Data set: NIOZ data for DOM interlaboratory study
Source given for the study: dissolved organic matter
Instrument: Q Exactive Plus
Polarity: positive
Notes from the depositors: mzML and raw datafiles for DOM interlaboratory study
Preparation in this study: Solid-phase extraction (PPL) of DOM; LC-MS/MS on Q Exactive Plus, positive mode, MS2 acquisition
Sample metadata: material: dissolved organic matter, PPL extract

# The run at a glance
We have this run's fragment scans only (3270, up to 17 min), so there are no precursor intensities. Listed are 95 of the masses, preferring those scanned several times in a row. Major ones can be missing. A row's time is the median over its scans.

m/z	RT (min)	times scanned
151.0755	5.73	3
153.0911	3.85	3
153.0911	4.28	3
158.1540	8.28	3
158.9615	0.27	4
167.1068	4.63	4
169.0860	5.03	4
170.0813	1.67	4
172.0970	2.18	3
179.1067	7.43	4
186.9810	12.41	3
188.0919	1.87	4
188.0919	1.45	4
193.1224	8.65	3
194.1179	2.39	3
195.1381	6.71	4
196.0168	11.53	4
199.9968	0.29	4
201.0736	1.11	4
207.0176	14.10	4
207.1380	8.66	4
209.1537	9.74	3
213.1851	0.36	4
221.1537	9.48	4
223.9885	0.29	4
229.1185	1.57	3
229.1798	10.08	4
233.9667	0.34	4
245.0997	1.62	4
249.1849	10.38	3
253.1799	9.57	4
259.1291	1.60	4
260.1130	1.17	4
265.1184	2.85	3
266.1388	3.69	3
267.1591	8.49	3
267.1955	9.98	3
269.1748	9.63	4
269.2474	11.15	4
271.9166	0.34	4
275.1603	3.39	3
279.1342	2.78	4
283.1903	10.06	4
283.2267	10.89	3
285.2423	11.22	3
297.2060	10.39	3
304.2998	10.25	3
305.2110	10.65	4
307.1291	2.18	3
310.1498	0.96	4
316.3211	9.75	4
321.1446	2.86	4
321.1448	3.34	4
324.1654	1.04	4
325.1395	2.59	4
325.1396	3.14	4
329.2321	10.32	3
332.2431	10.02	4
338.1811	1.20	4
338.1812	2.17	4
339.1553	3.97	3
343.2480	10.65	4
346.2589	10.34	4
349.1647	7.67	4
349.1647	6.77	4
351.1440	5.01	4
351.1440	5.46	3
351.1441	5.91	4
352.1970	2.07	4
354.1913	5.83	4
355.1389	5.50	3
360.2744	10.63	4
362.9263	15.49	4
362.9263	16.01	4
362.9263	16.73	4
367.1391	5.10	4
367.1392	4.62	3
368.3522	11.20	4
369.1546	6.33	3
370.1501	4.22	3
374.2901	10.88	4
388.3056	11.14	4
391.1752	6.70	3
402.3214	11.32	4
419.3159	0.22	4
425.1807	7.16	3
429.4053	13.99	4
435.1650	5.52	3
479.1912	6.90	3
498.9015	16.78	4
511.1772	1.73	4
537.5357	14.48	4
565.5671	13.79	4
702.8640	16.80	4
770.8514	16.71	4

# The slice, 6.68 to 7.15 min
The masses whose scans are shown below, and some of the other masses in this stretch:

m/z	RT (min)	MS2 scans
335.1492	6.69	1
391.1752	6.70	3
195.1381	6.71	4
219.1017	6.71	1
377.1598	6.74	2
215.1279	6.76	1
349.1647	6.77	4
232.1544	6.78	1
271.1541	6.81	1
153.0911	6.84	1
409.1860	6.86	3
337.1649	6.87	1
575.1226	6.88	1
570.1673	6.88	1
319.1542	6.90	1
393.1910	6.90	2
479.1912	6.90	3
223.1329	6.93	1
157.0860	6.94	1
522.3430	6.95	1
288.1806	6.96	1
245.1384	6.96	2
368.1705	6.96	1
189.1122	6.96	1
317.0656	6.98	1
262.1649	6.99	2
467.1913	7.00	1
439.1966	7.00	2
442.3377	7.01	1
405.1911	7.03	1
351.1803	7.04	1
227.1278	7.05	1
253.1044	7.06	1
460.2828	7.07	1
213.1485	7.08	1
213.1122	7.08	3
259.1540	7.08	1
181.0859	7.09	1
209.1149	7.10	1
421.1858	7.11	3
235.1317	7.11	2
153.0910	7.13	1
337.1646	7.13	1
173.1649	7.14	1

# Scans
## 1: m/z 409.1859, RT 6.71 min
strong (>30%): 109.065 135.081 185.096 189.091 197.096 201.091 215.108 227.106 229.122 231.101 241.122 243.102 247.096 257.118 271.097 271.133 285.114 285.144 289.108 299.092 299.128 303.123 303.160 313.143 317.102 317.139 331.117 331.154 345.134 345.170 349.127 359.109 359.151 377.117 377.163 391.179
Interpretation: Likely formula C21H28O8 ([M+H]+, ion C21H29O8+).
Annotated peaks: 345.170 = C20H25O5+ (CH2O2 + H2O lost) | 345.134 = C19H21O6+ | 331.154 = C19H23O5+ (C2H6O3 lost) | 317.139 = C18H21O5+ (C3H8O3 lost) | 313.143 = C19H21O4+ | 303.160 = C18H23O4+ | 303.123 = C17H19O5+ | 299.128 = C18H19O4+ | 289.108 = C16H17O5+ | 257.118 = C16H17O3+ | 243.102 = C15H15O3+ | 241.122 = C16H17O2+ | 231.101 = C14H15O3+ | 229.122 = C15H17O2+ | 215.108 = C14H15O2+ | 201.091 = C13H13O2+ | 197.096 = C14H13O+ | 189.091 = C12H13O2+ | 185.096 = C13H13O+ | 135.081 = C9H11O+ | 109.065 = C7H9O+

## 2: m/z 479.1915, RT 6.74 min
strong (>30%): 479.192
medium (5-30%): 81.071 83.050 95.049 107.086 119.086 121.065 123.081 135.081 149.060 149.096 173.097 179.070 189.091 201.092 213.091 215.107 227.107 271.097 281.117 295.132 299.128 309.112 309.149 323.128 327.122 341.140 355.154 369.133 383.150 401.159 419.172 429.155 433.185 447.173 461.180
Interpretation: Likely formula C24H30O10 ([M+H]+, ion C24H31O10+).
Annotated peaks: 479.192 = C24H31O10+ precursor | 429.155 = C23H25O8+ | 419.172 = C22H27O8+ (C2H4O2 lost) | 383.150 = C22H23O6+ | 355.154 = C21H23O5+ | 341.140 = C20H21O5+ | 309.149 = C20H21O3+ | 299.128 = C18H19O4+ | 281.117 = C18H17O3+ | 271.097 = C16H15O4+ | 227.107 = C15H15O2+ | 215.107 = C14H15O2+ | 201.092 = C13H13O2+ | 189.091 = C12H13O2+ | 179.070 = C10H11O3+ | 173.097 = C12H13O+ | 149.096 = C10H13O+ | 149.060 = C9H9O2+ | 135.081 = C9H11O+ | 123.081 = C8H11O+ | 121.065 = C8H9O+ | 119.086 = C9H11+ | 107.086 = C8H11+ | 95.049 = C6H7O+ | 83.050 = C5H7O+ | 81.071 = C6H9+

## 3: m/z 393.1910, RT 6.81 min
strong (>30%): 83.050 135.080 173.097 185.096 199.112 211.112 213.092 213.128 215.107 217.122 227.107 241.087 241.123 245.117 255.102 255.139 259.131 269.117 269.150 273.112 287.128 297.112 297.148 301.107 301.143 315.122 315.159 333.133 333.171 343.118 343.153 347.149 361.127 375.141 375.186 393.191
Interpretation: Ion formula C21H29O7+; adduct and structure open.
Annotated peaks: 393.191 = C21H29O7+ precursor | 347.149 = C19H23O6+ (C2H6O lost) | 333.171 = C19H25O5+ (C2H4O2 lost) | 333.133 = C18H21O6+ (C3H8O lost) | 297.148 = C19H21O3+ | 297.112 = C18H17O4+ | 287.128 = C17H19O4+ | 255.139 = C17H19O2+ | 245.117 = C15H17O3+ | 241.123 = C16H17O2+ | 227.107 = C15H15O2+ | 215.107 = C14H15O2+ | 213.128 = C15H17O+ | 213.092 = C14H13O2+ | 211.112 = C15H15O+ | 199.112 = C14H15O+ | 185.096 = C13H13O+ | 173.097 = C12H13O+ | 135.080 = C9H11O+ | 83.050 = C5H7O+

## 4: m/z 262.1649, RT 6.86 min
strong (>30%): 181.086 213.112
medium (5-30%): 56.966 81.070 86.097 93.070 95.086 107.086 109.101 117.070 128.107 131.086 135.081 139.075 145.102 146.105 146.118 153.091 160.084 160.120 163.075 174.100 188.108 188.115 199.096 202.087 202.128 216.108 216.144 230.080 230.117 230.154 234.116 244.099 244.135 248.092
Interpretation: Ion formula C12H24NO5+; adduct and structure open. Another ion of the same compound would help confirm this.
Annotated peaks: 213.112 = C11H17O4+ | 199.096 = C10H15O4+ | 181.086 = C10H13O3+ | 163.075 = C10H11O2+ | 153.091 = C9H13O2+ | 145.102 = C11H13+ | 139.075 = C8H11O2+ | 135.081 = C9H11O+ | 131.086 = C10H11+ | 117.070 = C9H9+ | 109.101 = C8H13+ | 107.086 = C8H11+ | 95.086 = C7H11+ | 93.070 = C7H9+ | 81.070 = C6H9+

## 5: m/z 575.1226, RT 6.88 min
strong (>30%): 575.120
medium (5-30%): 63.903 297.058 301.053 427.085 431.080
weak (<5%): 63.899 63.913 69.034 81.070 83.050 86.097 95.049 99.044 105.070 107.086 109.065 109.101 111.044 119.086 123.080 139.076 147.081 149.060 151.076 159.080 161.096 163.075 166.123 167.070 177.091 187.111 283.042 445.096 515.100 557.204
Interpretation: Small ions: 166.123 C10H16NO+, 147.081 C10H11O+, 119.086 C9H11+, 111.044 C6H7O2+, 109.101 C8H13+, 109.065 C7H9O+, 107.086 C8H11+, 105.070 C8H9+, 99.044 C5H7O2+, 95.049 C6H7O+, 86.097 C5H12N+, 83.050 C5H7O+, 81.070 C6H9+, 69.034 C4H5O+. No formula scored well. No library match.

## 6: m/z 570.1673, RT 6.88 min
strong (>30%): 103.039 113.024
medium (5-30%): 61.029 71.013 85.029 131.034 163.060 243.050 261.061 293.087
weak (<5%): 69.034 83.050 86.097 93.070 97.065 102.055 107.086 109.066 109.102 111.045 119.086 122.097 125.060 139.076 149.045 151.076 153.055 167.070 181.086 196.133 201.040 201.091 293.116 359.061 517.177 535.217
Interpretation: Likely formula C21H28O17 ([M+NH4]+, ion C21H32NO17+). Likely class: Carboxylic acids and derivatives.
Annotated peaks: 293.087 = C11H17O9+ | 261.061 = C10H13O8+ | 243.050 = C10H11O7+ | 163.060 = C6H11O5+ | 149.045 = C5H9O5+ | 131.034 = C5H7O4+ | 113.024 = C5H5O3+ | 103.039 = C4H7O3+ | 85.029 = C4H5O2+ | 71.013 = C3H3O2+ | 61.029 = C2H5O2+

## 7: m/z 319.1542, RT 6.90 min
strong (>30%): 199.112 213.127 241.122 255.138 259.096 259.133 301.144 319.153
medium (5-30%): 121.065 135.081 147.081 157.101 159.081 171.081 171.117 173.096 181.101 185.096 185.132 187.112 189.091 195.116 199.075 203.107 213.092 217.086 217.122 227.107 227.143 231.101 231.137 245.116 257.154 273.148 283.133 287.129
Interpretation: Ion formula C18H23O5+; adduct and structure open.
Annotated peaks: 319.153 = C18H23O5+ precursor | 301.144 = C18H21O4+ (H2O lost) | 287.129 = C17H19O4+ (CH4O lost) | 283.133 = C18H19O3+ (2 H2O lost) | 259.133 = C16H19O3+ (C2H4O2 lost) | 259.096 = C15H15O4+ (C3H8O lost) | 257.154 = C17H21O2+ (CH2O3 lost) | 255.138 = C17H19O2+ (CH2O2 + H2O lost) | 241.122 = C16H17O2+ (C2H6O3 lost) | 231.101 = C14H15O3+ (C4H8O2 lost) | 227.107 = C15H15O2+ (C3H8O3 lost) | 217.086 = C13H13O3+ | 213.127 = C15H17O+ | 213.092 = C14H13O2+ | 203.107 = C13H15O2+ | 199.112 = C14H15O+ | 199.075 = C13H11O2+ | 195.116 = C15H15+ | 189.091 = C12H13O2+ | 187.112 = C13H15O+ | 185.132 = C14H17+ | 185.096 = C13H13O+ | 181.101 = C14H13+ | 173.096 = C12H13O+ | 171.117 = C13H15+ | 171.081 = C12H11O+ | 159.081 = C11H11O+ | 157.101 = C12H13+ | 147.081 = C10H11O+ | 135.081 = C9H11O+ | 121.065 = C8H9O+

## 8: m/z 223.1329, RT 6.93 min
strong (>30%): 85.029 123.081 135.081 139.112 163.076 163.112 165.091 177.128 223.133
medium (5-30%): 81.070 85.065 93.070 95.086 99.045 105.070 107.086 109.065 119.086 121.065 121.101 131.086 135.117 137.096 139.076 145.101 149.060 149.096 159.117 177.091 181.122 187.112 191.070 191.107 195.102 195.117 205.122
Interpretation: Ion formula C13H19O3+; adduct and structure open.
Annotated peaks: 223.133 = C13H19O3+ precursor | 205.122 = C13H17O2+ (H2O lost) | 195.102 = C11H15O3+ (C2H4 lost) | 191.107 = C12H15O2+ (CH4O lost) | 187.112 = C13H15O+ (2 H2O lost) | 181.122 = C11H17O2+ (C2H2O lost) | 177.128 = C12H17O+ (CH2O2 lost) | 177.091 = C11H13O2+ (C2H6O lost) | 165.091 = C10H13O2+ (C3H6O lost) | 163.112 = C11H15O+ (C2H4O2 lost) | 163.076 = C10H11O2+ (C3H8O lost) | 159.117 = C12H15+ (CH2O2 + H2O lost) | 149.096 = C10H13O+ (C3H6O2 lost) | 149.060 = C9H9O2+ (C4H10O lost) | 145.101 = C11H13+ (C2H6O3 lost) | 139.112 = C9H15O+ (C4H4O2 lost) | 139.076 = C8H11O2+ (C5H8O lost) | 137.096 = C9H13O+ (C4H6O2 lost) | 135.117 = C10H15+ (C3H4O3 lost) | 135.081 = C9H11O+ (C4H8O2 lost) | 131.086 = C10H11+ (C3H8O3 lost) | 123.081 = C8H11O+ | 121.101 = C9H13+ | 121.065 = C8H9O+ | 119.086 = C9H11+ | 109.065 = C7H9O+ | 107.086 = C8H11+ | 105.070 = C8H9+ | 99.045 = C5H7O2+ | 95.086 = C7H11+ | 93.070 = C7H9+ | 85.065 = C5H9O+ | 85.029 = C4H5O2+ | 81.070 = C6H9+

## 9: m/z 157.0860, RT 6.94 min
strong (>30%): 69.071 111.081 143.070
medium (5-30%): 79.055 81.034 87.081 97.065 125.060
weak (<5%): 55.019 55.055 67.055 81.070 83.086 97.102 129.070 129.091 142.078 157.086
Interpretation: Ion formula C8H13O3+; adduct and structure open.
Annotated peaks: 157.086 = C8H13O3+ precursor | 143.070 = C7H11O3+ (CH2 lost) | 125.060 = C7H9O2+ (CH4O lost) | 111.081 = C7H11O+ (CH2O2 lost) | 97.065 = C6H9O+ (C2H4O2 lost) | 87.081 = C5H11O+ (C3H2O2 lost) | 81.034 = C5H5O+ (C3H8O2 lost) | 79.055 = C6H7+ (C2H6O3 lost) | 69.071 = C5H9+ (C3H4O3 lost)

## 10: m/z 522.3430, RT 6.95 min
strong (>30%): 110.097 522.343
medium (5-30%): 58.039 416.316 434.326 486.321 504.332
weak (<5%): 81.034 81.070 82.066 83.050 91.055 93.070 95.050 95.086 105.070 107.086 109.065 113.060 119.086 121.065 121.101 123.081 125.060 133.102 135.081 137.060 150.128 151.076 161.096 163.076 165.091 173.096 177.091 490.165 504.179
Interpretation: Ion formula C29H48NO7+; adduct and structure open.
Annotated peaks: 522.343 = C29H48NO7+ precursor | 504.332 = C29H46NO6+ (H2O lost) | 110.097 = C7H12N+ | 109.065 = C7H9O+ | 95.086 = C7H11+ | 93.070 = C7H9+ | 81.070 = C6H9+

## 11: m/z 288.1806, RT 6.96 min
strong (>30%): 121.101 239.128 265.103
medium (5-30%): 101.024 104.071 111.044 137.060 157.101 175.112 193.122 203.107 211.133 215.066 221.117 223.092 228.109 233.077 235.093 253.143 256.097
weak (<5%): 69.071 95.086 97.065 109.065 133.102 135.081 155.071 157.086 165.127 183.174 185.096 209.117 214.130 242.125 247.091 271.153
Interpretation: Likely formula C14H22O5 ([M+NH4]+, ion C14H26NO5+).
Annotated peaks: 239.128 = C13H19O4+ | 221.117 = C13H17O3+ | 211.133 = C12H19O3+ (C2H7NO2 lost) | 203.107 = C13H15O2+ | 193.122 = C12H17O2+ | 185.096 = C13H13O+ | 175.112 = C12H15O+ | 157.101 = C12H13+ | 157.086 = C8H13O3+ | 137.060 = C8H9O2+ | 135.081 = C9H11O+ | 133.102 = C10H13+ | 121.101 = C9H13+ | 111.044 = C6H7O2+ | 101.024 = C4H5O3+

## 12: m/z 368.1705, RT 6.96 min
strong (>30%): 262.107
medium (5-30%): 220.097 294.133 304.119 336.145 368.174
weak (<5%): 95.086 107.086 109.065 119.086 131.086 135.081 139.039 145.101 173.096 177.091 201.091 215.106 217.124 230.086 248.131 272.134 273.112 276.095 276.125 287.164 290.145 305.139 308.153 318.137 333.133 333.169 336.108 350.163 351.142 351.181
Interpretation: Ion formula C18H26NO7+; adduct and structure open.
Annotated peaks: 368.174 = C18H26NO7+ precursor | 336.145 = C17H22NO6+ (CH4O lost) | 304.119 = C16H18NO5+ | 262.107 = C14H16NO4+ | 220.097 = C12H14NO3+

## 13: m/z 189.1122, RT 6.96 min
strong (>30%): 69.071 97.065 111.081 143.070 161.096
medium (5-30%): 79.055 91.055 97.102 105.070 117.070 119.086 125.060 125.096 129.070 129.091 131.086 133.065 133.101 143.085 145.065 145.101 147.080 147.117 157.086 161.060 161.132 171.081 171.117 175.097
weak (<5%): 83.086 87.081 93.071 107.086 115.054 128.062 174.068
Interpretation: Likely formula C9H16O4 ([M+H]+, ion C9H17O4+).
Annotated peaks: 175.097 = C8H15O4+ (CH2 lost) | 157.086 = C8H13O3+ (CH4O lost) | 143.070 = C7H11O3+ (C2H6O lost) | 129.091 = C7H13O2+ (C2H4O2 lost) | 125.096 = C8H13O+ (CH2O2 + H2O lost) | 125.060 = C7H9O2+ | 117.070 = C9H9+ | 111.081 = C7H11O+ (C2H6O3 lost) | 107.086 = C8H11+ | 105.070 = C8H9+ | 97.102 = C7H13+ (C2H4O4 lost) | 97.065 = C6H9O+ (C3H8O3 lost) | 93.071 = C7H9+ | 91.055 = C7H7+ | 87.081 = C5H11O+ | 83.086 = C6H11+ | 79.055 = C6H7+ | 69.071 = C5H9+

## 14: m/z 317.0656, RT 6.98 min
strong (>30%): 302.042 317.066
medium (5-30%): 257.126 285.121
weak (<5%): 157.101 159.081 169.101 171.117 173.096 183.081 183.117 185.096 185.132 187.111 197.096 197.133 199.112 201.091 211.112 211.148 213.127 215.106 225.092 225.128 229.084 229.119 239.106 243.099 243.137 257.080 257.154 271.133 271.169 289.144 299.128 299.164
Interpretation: Ion formula C16H13O7+; adduct and structure open.
Annotated peaks: 317.066 = C16H13O7+ precursor | 302.042 = C15H10O7+•

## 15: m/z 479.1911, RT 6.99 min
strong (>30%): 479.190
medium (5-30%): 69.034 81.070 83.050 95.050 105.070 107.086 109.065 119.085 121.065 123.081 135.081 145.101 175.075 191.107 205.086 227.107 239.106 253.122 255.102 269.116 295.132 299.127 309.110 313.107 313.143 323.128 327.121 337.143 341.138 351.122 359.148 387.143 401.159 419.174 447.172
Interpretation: Ion formula probably C24H31O10+.

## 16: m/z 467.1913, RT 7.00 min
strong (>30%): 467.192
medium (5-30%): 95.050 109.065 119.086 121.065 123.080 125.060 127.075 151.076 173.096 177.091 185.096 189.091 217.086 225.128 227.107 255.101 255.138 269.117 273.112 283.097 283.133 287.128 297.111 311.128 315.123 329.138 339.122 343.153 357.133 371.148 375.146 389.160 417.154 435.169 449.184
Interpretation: Ion formula probably C23H31O10+.
Annotated peaks: 467.192 = C23H31O10+ precursor | 389.160 = C21H25O7+ (C2H6O3 lost) | 375.146 = C20H23O7+ (C3H8O3 lost) | 287.128 = C17H19O4+ | 283.133 = C18H19O3+ | 273.112 = C16H17O4+ | 255.138 = C17H19O2+ | 227.107 = C15H15O2+ | 225.128 = C16H17O+ | 217.086 = C13H13O3+ | 189.091 = C12H13O2+ | 185.096 = C13H13O+ | 177.091 = C11H13O2+ | 173.096 = C12H13O+ | 151.076 = C9H11O2+ | 127.075 = C7H11O2+ | 125.060 = C7H9O2+ | 123.080 = C8H11O+ | 121.065 = C8H9O+ | 119.086 = C9H11+ | 109.065 = C7H9O+ | 95.050 = C6H7O+

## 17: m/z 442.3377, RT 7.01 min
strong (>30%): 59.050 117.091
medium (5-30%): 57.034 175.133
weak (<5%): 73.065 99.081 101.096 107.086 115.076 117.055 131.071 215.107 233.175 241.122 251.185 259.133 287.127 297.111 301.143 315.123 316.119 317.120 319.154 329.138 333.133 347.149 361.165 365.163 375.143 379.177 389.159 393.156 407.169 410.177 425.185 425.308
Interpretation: Likely PPG (7), CC(O)COC(C)COC(C)COC(C)COC(C)COC(C)COC(C)CO (C21H44O8, [M+NH4]+). Likely class: Organooxygen compounds.
Annotated peaks: 233.175 = C12H25O4+ | 175.133 = C9H19O3+ | 117.091 = C6H13O2+ | 59.050 = C3H7O+ | 57.034 = C3H5O+
Possible structures for C21H44O8 [M+NH4]+ (probability): PPG (7), CC(O)COC(C)COC(C)COC(C)COC(C)COC(C)COC(C)CO: 0.84 | CC(O)COCC(C)OCC(C)OCC(C)OCC(C)OCC(C)OCC(C)O: 0.03 | none of these: 0.13

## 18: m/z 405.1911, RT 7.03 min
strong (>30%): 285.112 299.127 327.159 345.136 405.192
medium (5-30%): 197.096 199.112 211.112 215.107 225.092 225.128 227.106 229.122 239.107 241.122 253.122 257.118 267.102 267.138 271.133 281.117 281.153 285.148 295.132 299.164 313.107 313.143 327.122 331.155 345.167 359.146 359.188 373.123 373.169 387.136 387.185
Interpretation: Likely formula C22H28O7 ([M+H]+, ion C22H29O7+).

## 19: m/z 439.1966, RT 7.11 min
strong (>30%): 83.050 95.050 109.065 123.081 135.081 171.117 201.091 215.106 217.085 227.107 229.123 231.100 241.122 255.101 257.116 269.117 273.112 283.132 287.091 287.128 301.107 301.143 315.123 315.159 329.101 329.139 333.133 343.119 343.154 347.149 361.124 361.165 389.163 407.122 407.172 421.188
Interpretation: Likely formula C22H30O9 ([M+H]+, ion C22H31O9+). A better scan would help confirm this.
Annotated peaks: 421.188 = C22H29O8+ (H2O lost) | 407.172 = C21H27O8+ (CH4O lost) | 361.165 = C20H25O6+ (C2H6O3 lost) | 347.149 = C19H23O6+ (C3H8O3 lost) | 343.154 = C20H23O5+ | 343.119 = C19H19O6+ | 333.133 = C18H21O6+ | 329.139 = C19H21O5+ | 315.159 = C19H23O4+ | 273.112 = C16H17O4+ | 229.123 = C15H17O2+ | 227.107 = C15H15O2+ | 215.106 = C14H15O2+ | 201.091 = C13H13O2+ | 171.117 = C13H15+ | 135.081 = C9H11O+ | 123.081 = C8H11O+ | 109.065 = C7H9O+ | 95.050 = C6H7O+ | 83.050 = C5H7O+

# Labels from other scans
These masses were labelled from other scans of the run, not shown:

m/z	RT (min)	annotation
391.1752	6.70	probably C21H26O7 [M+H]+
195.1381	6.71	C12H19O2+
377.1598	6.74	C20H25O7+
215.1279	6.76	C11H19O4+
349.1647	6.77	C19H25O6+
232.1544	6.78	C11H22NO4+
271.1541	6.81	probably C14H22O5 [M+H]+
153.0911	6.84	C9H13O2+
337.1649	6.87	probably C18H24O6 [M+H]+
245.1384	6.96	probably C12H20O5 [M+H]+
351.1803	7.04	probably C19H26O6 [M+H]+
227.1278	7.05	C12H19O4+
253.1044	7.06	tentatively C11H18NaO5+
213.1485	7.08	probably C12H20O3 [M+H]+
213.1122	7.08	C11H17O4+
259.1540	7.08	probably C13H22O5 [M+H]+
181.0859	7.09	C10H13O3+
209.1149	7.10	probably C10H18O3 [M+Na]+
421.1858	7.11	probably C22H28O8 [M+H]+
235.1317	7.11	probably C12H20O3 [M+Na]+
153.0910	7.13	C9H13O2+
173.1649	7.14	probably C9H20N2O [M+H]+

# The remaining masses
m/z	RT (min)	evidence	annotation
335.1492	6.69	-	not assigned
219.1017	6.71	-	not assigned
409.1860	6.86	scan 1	probably C21H28O8 [M+H]+
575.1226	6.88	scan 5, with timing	probably [M+Na]+ of the molecule that gives 570.1673 (C21H28O17)
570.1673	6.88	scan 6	probably C21H28O17 [M+NH4]+
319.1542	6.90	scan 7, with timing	probably [M+H-H2O]+ of the molecule that gives 337.1649 (C18H24O6)
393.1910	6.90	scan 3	C21H29O7+
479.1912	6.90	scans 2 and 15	probably C24H30O10 [M+H]+
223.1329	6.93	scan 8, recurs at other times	C13H19O3+ (perhaps background, or a peak's tail)
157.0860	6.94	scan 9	C8H13O3+
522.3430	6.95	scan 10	C29H48NO7+
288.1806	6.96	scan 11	probably C14H22O5 [M+NH4]+
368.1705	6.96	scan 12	C18H26NO7+
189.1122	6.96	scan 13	probably C9H16O4 [M+H]+
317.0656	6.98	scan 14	C16H13O7+
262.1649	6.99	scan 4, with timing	probably [M+NH4]+ of the molecule that gives 245.1384 (C12H20O5)
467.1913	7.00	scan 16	tentatively C23H31O10+
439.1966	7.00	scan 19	probably C22H30O9 [M+H]+
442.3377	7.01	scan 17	likely PPG (7), C21H44O8 [M+NH4]+, usually a lab contaminant
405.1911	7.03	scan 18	probably C22H28O7 [M+H]+
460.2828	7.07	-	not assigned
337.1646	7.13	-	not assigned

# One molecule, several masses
- At 6.87 min, 2 masses probably come from one molecule, C18H24O6: 337.1649 [M+H]+ and 319.1542 [M+H-H2O]+.
- At 6.88 min, 2 masses probably come from one molecule, C21H28O17: 570.1673 [M+NH4]+ and 575.1226 [M+Na]+.
- At 6.96 min, 2 masses probably come from one molecule, C12H20O5: 245.1384 [M+H]+ and 262.1649 [M+NH4]+.